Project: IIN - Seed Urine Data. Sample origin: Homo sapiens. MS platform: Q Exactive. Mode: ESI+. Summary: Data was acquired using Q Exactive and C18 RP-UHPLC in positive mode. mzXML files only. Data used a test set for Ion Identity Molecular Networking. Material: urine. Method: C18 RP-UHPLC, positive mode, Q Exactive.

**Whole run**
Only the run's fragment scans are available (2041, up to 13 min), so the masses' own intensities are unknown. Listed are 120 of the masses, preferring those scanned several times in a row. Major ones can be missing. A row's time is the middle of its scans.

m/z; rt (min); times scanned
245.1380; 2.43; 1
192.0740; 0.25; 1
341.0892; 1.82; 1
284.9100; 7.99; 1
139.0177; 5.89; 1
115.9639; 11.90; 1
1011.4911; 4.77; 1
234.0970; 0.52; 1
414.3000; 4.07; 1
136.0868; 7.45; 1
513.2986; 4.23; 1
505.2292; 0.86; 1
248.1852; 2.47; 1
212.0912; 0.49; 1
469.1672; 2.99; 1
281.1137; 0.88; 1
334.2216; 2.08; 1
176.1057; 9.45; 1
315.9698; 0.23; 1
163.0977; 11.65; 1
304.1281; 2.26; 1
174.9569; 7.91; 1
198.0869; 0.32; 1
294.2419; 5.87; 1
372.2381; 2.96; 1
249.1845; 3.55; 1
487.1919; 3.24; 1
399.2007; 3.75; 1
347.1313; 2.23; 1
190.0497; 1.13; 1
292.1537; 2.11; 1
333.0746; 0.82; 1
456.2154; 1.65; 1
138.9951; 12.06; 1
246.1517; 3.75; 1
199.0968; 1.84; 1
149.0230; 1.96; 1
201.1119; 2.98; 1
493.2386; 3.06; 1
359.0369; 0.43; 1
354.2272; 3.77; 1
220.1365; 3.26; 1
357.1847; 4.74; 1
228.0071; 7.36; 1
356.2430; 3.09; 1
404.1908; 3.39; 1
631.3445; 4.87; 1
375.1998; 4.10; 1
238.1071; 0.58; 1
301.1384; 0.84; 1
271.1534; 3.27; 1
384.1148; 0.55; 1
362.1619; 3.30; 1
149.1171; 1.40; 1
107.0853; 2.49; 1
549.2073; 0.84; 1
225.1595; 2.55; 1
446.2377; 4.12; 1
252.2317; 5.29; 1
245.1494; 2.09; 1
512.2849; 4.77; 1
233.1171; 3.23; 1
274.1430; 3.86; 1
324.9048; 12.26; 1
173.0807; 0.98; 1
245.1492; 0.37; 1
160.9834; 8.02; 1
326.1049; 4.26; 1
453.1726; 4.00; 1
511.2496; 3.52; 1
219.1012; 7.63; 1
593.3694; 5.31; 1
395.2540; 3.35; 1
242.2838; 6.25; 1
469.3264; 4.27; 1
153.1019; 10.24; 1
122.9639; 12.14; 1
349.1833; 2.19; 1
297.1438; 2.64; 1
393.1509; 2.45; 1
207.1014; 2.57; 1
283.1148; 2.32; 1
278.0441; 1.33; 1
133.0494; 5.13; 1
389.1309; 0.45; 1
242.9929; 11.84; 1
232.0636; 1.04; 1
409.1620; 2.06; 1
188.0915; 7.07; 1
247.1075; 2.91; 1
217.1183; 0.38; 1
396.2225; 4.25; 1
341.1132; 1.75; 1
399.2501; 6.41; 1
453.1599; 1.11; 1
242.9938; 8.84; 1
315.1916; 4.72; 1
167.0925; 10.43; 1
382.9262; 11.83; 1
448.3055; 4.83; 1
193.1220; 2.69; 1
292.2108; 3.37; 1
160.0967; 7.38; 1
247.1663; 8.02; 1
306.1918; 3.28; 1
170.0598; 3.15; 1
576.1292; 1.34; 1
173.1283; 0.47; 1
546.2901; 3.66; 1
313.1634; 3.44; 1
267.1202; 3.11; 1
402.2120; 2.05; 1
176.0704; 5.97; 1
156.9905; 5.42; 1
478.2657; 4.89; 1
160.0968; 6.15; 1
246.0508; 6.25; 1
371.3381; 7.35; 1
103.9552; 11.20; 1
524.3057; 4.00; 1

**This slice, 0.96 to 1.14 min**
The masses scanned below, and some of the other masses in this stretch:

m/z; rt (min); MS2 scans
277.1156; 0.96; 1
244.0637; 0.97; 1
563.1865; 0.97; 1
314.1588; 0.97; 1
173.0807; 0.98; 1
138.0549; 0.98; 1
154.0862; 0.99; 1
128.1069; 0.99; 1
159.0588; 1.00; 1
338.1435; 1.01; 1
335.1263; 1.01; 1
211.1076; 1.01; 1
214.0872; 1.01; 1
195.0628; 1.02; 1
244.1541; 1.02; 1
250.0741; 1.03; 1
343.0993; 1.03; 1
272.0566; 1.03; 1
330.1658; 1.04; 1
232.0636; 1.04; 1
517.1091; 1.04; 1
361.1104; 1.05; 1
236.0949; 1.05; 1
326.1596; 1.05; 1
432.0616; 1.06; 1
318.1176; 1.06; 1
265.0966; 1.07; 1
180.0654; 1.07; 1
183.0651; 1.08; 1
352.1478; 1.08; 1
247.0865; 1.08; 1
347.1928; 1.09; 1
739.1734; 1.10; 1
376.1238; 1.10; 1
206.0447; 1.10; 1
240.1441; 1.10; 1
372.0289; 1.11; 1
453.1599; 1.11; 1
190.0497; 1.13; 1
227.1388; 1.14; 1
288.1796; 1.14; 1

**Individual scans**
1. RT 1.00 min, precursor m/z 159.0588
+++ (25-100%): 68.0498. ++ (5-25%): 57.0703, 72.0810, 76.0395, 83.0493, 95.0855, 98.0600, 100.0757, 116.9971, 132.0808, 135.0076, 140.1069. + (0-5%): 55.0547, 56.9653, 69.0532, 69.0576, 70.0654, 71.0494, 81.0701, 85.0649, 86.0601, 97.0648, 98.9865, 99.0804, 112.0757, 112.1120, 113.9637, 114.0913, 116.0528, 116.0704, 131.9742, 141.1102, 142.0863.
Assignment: Low-mass fragments fit 100.0757 C5H10NO+, 98.0600 C5H8NO+, 95.0855 C7H11+, 83.0493 C5H7O+, 72.0810 C4H10N+, 68.0498 C4H6N+, 57.0703 C4H9+. Tentative formulas, best first: C6H11N2OS+, score 0.25. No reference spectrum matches.

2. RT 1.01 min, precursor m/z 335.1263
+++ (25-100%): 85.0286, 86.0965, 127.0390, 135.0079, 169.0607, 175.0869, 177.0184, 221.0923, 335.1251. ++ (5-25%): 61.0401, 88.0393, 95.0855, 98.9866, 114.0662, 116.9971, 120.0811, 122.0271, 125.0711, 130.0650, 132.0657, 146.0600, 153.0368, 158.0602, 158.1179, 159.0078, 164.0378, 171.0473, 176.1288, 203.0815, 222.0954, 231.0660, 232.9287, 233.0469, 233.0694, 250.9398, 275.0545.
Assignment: Likely calcium adduct ion: CaC13H24N2O4Na+.

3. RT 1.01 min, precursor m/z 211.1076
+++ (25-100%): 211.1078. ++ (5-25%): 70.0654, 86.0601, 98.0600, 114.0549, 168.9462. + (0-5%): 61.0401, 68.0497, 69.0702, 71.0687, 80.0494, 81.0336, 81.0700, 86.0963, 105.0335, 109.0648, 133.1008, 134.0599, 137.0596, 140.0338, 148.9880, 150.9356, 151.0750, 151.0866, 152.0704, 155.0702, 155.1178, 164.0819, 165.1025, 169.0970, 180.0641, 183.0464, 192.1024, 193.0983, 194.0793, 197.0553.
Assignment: [M+H]+ of C10H14N2O3; a weak lead is Cyclic-Pro-hyp, O=C1C2CC(O)CN2C(=O)C2CCCN12 or something close to it. Class: Carboxylic acids and derivatives.
Fragment ions:
- 211.1078 precursor
- 169.0970 C8H13N2O2+ loss of C2H2O
- 152.0704 C8H10NO2+ loss of C2H5NO
- 151.0866 C8H11N2O+ loss of C2H4O2
- 140.0338 C6H6NO3+ loss of C4H9N
- 114.0549 C5H8NO2+ loss of C5H7NO
- 109.0648 C7H9O+ loss of C3H6N2O2
- 98.0600 C5H8NO+ loss of C5H7NO2
- 86.0601 C4H8NO+ loss of C6H7NO2
- 81.0336 C5H5O+ loss of C5H10N2O2
- 70.0654 C4H8N+ loss of C6H7NO3

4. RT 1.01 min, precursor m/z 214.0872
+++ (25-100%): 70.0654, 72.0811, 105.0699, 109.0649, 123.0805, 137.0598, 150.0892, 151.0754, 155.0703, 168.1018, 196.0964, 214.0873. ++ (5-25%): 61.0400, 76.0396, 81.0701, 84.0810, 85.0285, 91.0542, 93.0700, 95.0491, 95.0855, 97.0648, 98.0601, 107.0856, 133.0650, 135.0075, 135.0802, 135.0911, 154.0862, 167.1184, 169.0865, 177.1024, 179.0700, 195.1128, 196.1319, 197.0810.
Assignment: Best ion formula, uncertain: C8H17NNaO2S+. This ion alone may not settle the call.

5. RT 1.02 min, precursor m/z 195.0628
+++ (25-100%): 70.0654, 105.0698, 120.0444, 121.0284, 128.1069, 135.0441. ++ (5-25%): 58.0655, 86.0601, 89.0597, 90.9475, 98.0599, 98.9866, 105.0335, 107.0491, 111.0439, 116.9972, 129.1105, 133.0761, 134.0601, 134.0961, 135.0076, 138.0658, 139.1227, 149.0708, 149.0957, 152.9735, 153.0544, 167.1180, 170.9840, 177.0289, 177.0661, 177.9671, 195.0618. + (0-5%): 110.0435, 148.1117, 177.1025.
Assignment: Low-mass fragments fit 153.0544 C8H9O3+, 138.0658 C6H8N3O+, 111.0439 C6H7O2+, 89.0597 C4H9O2+, 86.0601 C4H8NO+, 58.0655 C3H8N+. Commonly read as 89.0597 (polyethylene glycol unit), though other structures fit. No formula scored well. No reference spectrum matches.

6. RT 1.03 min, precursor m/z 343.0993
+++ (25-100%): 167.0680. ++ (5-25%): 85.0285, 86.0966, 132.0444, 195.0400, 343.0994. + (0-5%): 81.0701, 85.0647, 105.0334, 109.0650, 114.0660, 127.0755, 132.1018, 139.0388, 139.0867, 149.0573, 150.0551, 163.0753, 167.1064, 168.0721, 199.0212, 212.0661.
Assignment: C13H20NaO9+; most likely C13H20O9 as [M+Na]+. No structure assigned.
Fragment ions:
- 343.0994 precursor
- 167.0680 C7H12NaO3+ loss of C6H8O6
- 85.0285 C4H5O2+

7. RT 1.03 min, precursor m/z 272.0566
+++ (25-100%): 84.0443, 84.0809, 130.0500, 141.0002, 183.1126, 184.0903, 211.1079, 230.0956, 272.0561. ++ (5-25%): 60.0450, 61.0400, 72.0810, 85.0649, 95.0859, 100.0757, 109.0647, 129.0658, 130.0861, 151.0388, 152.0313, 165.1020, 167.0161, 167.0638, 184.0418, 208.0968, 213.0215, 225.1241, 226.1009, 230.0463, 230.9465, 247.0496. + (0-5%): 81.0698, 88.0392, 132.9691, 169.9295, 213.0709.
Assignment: C9H15NNaO5S+; most likely C9H15NO5S as [M+Na]+. No structure assigned. This scan alone may not settle the call.
Fragment ions:
- 272.0561 precursor
- 230.0463 C7H13NNaO4S+ loss of C2H2O
- 213.0215 C9H9O4S+
- 184.0418 C8H10NO2S+
- 167.0161 C8H7O2S+
- 152.0313 C5H7NNaO3+ loss of C4H8O2S
- 151.0388 C8H7O3+
- 141.0002 C6H5O2S+
- 130.0861 C6H12NO2+ loss of C3H3NaO3S
- 130.0500 C5H8NO3+ loss of C4H7NaO2S
- 109.0647 C7H9O+ loss of C2H6NNaO4S
- 100.0757 C5H10NO+ loss of C4H5NaO4S
- 95.0859 C7H11+ loss of C2H4NNaO5S
- 88.0392 C3H6NO2+ loss of C6H9NaO3S
- 85.0649 C5H9O+ loss of C4H6NNaO4S
- 84.0809 C5H10N+ loss of C4H5NaO5S
- 84.0443 C4H6NO+ loss of C5H9NaO4S
- 81.0698 C6H9+ loss of C3H6NNaO5S
- 72.0810 C4H10N+ loss of C5H5NaO5S
- 60.0450 C2H6NO+

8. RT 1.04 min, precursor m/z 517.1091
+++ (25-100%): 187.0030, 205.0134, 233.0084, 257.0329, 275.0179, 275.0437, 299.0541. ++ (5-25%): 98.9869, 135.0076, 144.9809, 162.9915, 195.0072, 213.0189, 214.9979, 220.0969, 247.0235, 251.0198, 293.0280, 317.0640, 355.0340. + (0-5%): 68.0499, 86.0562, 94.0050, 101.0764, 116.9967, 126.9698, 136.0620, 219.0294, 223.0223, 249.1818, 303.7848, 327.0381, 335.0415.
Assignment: Tentative formulas, best first: C15H27N4O12P2+, score 0.37. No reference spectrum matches.

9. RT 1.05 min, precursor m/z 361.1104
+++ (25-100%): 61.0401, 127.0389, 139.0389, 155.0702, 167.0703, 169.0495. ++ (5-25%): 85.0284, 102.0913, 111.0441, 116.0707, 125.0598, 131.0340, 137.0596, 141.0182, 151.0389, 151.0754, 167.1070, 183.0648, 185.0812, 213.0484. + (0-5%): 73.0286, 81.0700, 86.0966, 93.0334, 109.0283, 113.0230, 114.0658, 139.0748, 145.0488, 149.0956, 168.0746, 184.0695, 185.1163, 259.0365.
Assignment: Best ion formula, uncertain: C15H21O10+. This scan alone may not settle the call.
Fragment ions:
- 185.0812 C9H13O4+ loss of C6H8O6
- 183.0648 C9H11O4+ loss of C6H10O6
- 169.0495 C8H9O4+ loss of C7H12O6
- 167.1070 C10H15O2+ loss of C5H6O8
- 167.0703 C9H11O3+ loss of C6H10O7
- 155.0702 C8H11O3+
- 151.0754 C9H11O2+
- 151.0389 C8H7O3+
- 141.0182 C6H5O4+
- 139.0389 C7H7O3+
- 137.0596 C8H9O2+
- 131.0340 C5H7O4+
- 127.0389 C6H7O3+
- 125.0598 C7H9O2+
- 111.0441 C6H7O2+
- 85.0284 C4H5O2+

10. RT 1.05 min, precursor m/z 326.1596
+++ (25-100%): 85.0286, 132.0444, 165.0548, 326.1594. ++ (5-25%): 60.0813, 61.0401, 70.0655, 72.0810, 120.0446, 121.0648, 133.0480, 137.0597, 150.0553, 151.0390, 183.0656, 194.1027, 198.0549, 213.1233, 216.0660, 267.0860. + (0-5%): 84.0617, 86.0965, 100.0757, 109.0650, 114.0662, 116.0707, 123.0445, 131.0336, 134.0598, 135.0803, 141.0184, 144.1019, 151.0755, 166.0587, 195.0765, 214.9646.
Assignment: C16H24NO6+; most likely C16H23NO6 as [M+H]+. No structure assigned.
Fragment ions:
- 326.1594 precursor
- 267.0860 C13H15O6+ loss of C3H9N
- 194.1027 C7H16NO5+ loss of C9H8O
- 183.0656 C9H11O4+ loss of C7H13NO2
- 165.0548 C9H9O3+ loss of C7H15NO3
- 151.0755 C9H11O2+ loss of C7H13NO4
- 151.0390 C8H7O3+ loss of C8H17NO3
- 150.0553 C8H8NO2+ loss of C8H16O4
- 144.1019 C7H14NO2+ loss of C9H10O4
- 137.0597 C8H9O2+ loss of C8H15NO4
- 132.0444 C8H6NO+ loss of C8H18O5
- 121.0648 C8H9O+
- 120.0446 C7H6NO+
- 116.0707 C5H10NO2+
- 109.0650 C7H9O+
- 86.0965 C5H12N+
- 85.0286 C4H5O2+
- 72.0810 C4H10N+
- 70.0655 C4H8N+
- 60.0813 C3H10N+

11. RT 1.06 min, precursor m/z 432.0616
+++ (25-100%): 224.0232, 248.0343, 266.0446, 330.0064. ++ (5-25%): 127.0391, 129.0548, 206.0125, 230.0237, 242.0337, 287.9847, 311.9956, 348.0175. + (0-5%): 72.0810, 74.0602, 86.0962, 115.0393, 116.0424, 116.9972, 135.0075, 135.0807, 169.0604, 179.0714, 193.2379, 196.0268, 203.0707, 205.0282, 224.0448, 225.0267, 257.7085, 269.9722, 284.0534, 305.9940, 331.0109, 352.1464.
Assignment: Low-mass fragments fit 129.0548 C6H9O3+, 127.0391 C6H7O3+. Tentative formulas, best first: C20H13F3N3O3S+, score 0.59. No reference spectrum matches.

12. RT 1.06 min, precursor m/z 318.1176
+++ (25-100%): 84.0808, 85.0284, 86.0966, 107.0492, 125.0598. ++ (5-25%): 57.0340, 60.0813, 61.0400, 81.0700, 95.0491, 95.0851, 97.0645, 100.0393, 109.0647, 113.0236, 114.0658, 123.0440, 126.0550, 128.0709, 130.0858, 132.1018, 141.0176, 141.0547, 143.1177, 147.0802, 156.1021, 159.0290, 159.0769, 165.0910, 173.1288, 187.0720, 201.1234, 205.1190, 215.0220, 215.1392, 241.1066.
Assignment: Best ion formula, uncertain: C13H20NO8+. This scan alone may not settle the call.
Fragment ions:
- 241.1066 C12H17O5+ loss of CH3NO3
- 165.0910 C10H13O2+ loss of C3H7NO6
- 159.0290 C6H7O5+ loss of C7H13NO3
- 156.1021 C8H14NO2+ loss of C5H6O6
- 147.0802 C10H11O+ loss of C3H9NO7
- 141.0547 C7H9O3+ loss of C6H11NO5
- 141.0176 C6H5O4+ loss of C7H15NO4
- 125.0598 C7H9O2+ loss of C6H11NO6
- 123.0440 C7H7O2+ loss of C6H13NO6
- 113.0236 C5H5O3+
- 109.0647 C7H9O+
- 107.0492 C7H7O+
- 97.0645 C6H9O+
- 95.0851 C7H11+
- 95.0491 C6H7O+
- 85.0284 C4H5O2+
- 81.0700 C6H9+
- 57.0340 C3H5O+

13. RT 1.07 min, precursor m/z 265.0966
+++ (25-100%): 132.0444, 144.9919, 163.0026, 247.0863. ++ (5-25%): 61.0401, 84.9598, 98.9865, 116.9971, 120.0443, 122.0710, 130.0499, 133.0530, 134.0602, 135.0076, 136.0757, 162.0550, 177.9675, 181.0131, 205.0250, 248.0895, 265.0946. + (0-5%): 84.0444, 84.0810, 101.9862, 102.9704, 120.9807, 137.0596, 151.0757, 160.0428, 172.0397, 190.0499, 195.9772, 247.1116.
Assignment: C16H13N2O2+; most likely C16H12N2O2 as [M+H]+. No structure assigned.
Fragment ions:
- 265.0946 precursor
- 247.0863 C16H11N2O+ loss of H2O
- 172.0397 C10H6NO2+ loss of C6H7N
- 162.0550 C9H8NO2+ loss of C7H5N
- 134.0602 C8H8NO+ loss of C8H5NO
- 132.0444 C8H6NO+ loss of C8H7NO
- 120.0443 C7H6NO+ loss of C9H7NO
Chance of each structure for C16H12N2O2 [M+H]+:
- 2-(3-oxo-1,2-dihydroindol-2-yl)-1,2-dihydroindol-3-one, O=C1c2ccccc2NC1C1Nc2ccccc2C1=O (29%)
- 3-(2-oxo-1,3-dihydroindol-3-yl)-1,3-dihydroindol-2-one, O=C1Nc2ccccc2C1C1C(=O)Nc2ccccc21 (5%)
- 1-(3-oxo-1,2-dihydroindol-2-yl)-2H-indol-3-one, O=C1CN(C2Nc3ccccc3C2=O)c2ccccc21 (4%)
- other (62%)

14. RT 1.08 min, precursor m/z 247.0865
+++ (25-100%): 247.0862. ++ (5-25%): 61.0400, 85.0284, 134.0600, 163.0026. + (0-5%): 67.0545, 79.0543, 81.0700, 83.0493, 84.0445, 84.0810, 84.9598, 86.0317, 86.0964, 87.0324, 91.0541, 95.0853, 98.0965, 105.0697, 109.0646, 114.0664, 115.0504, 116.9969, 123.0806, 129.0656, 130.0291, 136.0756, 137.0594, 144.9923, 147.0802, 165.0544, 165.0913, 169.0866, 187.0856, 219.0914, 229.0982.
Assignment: Best ion formula, uncertain: C16H11N2O+. This ion alone may not settle the call.

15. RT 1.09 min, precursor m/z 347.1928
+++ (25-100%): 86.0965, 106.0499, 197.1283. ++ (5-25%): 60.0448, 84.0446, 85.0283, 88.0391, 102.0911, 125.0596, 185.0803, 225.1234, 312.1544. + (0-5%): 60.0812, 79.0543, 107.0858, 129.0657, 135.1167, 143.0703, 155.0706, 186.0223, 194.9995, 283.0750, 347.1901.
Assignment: C14H27N4O6+; most likely C14H23N3O6 as [M+NH4]+. No structure assigned.
Fragment ions:
- 347.1901 precursor
- 312.1544 C14H22N3O5+ loss of H2O + NH3
- 225.1234 C11H17N2O3+ loss of C3H10N2O3
- 197.1283 C10H17N2O2+ loss of C4H10N2O4
- 185.0803 C9H13O4+ loss of C5H14N4O2
- 125.0596 C7H9O2+
- 106.0499 C3H8NO3+
- 102.0911 C5H12NO+
- 88.0391 C3H6NO2+
- 86.0965 C5H12N+
- 85.0283 C4H5O2+
- 84.0446 C4H6NO+
- 60.0448 C2H6NO+
Chance of each structure:
- Gln-Ile-Ser, CCC(C)C(NC(=O)C(N)CCC(N)=O)C(=O)NC(CO)C(=O)O as [M+H]+ (5%)
- Gln-Leu-Ser, CC(C)CC(NC(=O)C(N)CCC(N)=O)C(=O)NC(CO)C(=O)O as [M+H]+ (5%)
- CC(C)CC(NC(=O)C1CCC(=O)N1)C(=O)NC(CO)C(=O)O as [M+NH4]+ (in silico) (4%)
- other (86%)

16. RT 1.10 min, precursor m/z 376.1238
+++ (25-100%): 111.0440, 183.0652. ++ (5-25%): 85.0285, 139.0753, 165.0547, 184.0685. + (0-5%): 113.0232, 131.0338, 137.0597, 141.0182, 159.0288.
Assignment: C15H22NO10+; most likely C15H18O10 as [M+NH4]+. No structure assigned.
Fragment ions:
- 183.0652 C9H11O4+ loss of C6H11NO6
- 165.0547 C9H9O3+
- 139.0753 C8H11O2+
- 111.0440 C6H7O2+
- 85.0285 C4H5O2+

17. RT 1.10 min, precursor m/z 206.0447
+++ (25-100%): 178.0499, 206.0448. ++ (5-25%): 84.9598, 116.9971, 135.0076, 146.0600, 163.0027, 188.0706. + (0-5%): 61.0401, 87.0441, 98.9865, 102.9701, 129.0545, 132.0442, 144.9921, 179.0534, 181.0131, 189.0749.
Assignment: [M+H]+ of C10H7NO4, probably xanthurenic acid, O=C(O)c1cc(O)c2cccc(O)c2n1. Class: Quinolines and derivatives.
Fragment ions:
- 206.0448 precursor
- 178.0499 C9H8NO3+ loss of CO
Chance of each structure for C10H7NO4 [M+H]+:
- xanthurenic acid, O=C(O)c1cc(O)c2cccc(O)c2n1 (71%)
- other (29%)

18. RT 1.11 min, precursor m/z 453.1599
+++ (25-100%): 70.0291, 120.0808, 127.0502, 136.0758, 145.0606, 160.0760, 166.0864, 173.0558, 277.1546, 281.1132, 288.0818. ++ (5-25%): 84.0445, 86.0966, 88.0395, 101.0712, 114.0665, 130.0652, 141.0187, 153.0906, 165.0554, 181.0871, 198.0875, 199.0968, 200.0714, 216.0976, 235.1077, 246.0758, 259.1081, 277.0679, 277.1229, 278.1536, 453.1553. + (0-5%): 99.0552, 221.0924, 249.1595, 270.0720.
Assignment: C19H25N4O9+; most likely C19H24N4O9 as [M+H]+. No structure assigned.
Fragment ions:
- 288.0818 C10H14N3O7+ loss of C9H11NO2
- 281.1132 C13H17N2O5+ loss of C6H8N2O4
- 277.1546 C15H21N2O3+ loss of C4H4N2O6
- 270.0720 C10H12N3O6+ loss of C9H13NO3
- 259.1081 C14H15N2O3+ loss of C5H10N2O6
- 249.1595 C14H21N2O2+
- 246.0758 C13H12NO4+
- 235.1077 C12H15N2O3+
- 221.0924 C11H13N2O3+
- 216.0976 C8H14N3O4+
- 200.0714 C12H10NO2+
- 198.0875 C8H12N3O3+
- 173.0558 C6H9N2O4+
- 166.0864 C9H12NO2+
- 165.0554 C9H9O3+
- 160.0760 C10H10NO+
- 153.0906 C9H13O2+
- 145.0606 C5H9N2O3+
- 141.0187 C6H5O4+
- 136.0758 C8H10NO+
- 130.0652 C9H8N+
- 127.0502 C5H7N2O2+
- 120.0808 C8H10N+
- 114.0665 C4H8N3O+
- 101.0712 C4H9N2O+
- 99.0552 C4H7N2O+
- 88.0395 C3H6NO2+
- 86.0966 C5H12N+
- 84.0445 C4H6NO+
- 70.0291 C3H4NO+
Chance of each structure for C19H24N4O9 [M+H]+:
- NCC(=O)NC(CC(=O)O)C(=O)NC(CC(=O)O)C(=O)NC(Cc1ccccc1)C(=O)O (in silico) (7%)
- NC(CC(=O)O)C(=O)NCC(=O)NC(CC(=O)O)C(=O)NC(Cc1ccccc1)C(=O)O (in silico) (4%)
- other (89%)

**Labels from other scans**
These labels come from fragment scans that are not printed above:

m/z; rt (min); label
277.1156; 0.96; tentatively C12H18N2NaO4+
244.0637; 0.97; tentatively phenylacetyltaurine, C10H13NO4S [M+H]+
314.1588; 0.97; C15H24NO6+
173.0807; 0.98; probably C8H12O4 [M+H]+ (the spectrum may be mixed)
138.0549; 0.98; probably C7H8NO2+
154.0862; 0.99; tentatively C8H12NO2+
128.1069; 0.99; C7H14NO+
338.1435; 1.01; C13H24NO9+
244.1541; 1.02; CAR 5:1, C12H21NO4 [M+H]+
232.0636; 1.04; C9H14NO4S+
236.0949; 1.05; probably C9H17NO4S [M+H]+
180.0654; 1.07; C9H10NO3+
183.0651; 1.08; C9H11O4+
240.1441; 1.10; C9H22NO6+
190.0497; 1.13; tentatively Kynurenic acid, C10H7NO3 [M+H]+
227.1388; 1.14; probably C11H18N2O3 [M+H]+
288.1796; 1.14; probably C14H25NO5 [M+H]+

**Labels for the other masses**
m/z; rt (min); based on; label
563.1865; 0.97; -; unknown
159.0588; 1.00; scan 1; unknown
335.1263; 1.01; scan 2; probably a calcium adduct ion
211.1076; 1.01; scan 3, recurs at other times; tentatively Cyclic-Pro-hyp or an isomer, C10H14N2O3 [M+H]+ (perhaps background, or a peak's tail)
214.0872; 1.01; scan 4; tentatively C8H17NNaO2S+
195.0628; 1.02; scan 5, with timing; probably [M+Na]+ of the molecule that gives 173.0807 (C8H12O4)
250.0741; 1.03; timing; probably [M+H]+ of the molecule that gives 272.0566 (C9H15NO5S)
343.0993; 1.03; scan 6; probably C13H20O9 [M+Na]+
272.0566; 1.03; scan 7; probably C9H15NO5S [M+Na]+
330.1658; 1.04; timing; probably [M+H]+ of the molecule that gives 347.1928 (C14H23N3O6)
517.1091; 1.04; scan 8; unknown
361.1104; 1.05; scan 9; tentatively C15H21O10+
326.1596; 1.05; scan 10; probably C16H23NO6 [M+H]+
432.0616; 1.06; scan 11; unknown
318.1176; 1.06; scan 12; tentatively C13H20NO8+
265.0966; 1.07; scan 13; probably C16H12N2O2 [M+H]+
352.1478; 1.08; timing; probably [M+Na]+ of the molecule that gives 347.1928 (C14H23N3O6)
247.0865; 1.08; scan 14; tentatively C16H11N2O+
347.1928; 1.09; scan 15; probably C14H23N3O6 [M+NH4]+
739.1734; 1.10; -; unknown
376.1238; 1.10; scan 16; probably C15H18O10 [M+NH4]+
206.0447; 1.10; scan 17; likely xanthurenic acid, C10H7NO4 [M+H]+
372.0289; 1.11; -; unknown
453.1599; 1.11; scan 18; probably C19H24N4O9 [M+H]+

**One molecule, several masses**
- At 0.98 min, 2 masses probably come from one molecule, C8H12O4: 173.0807 [M+H]+ and 195.0628 [M+Na]+.
- At 1.03 min, 2 masses probably come from one molecule, C9H15NO5S: 272.0566 [M+Na]+ and 250.0741 [M+H]+.
- At 1.09 min, 3 masses probably come from one molecule, C14H23N3O6: 347.1928 [M+NH4]+, 330.1658 [M+H]+ and 352.1478 [M+Na]+.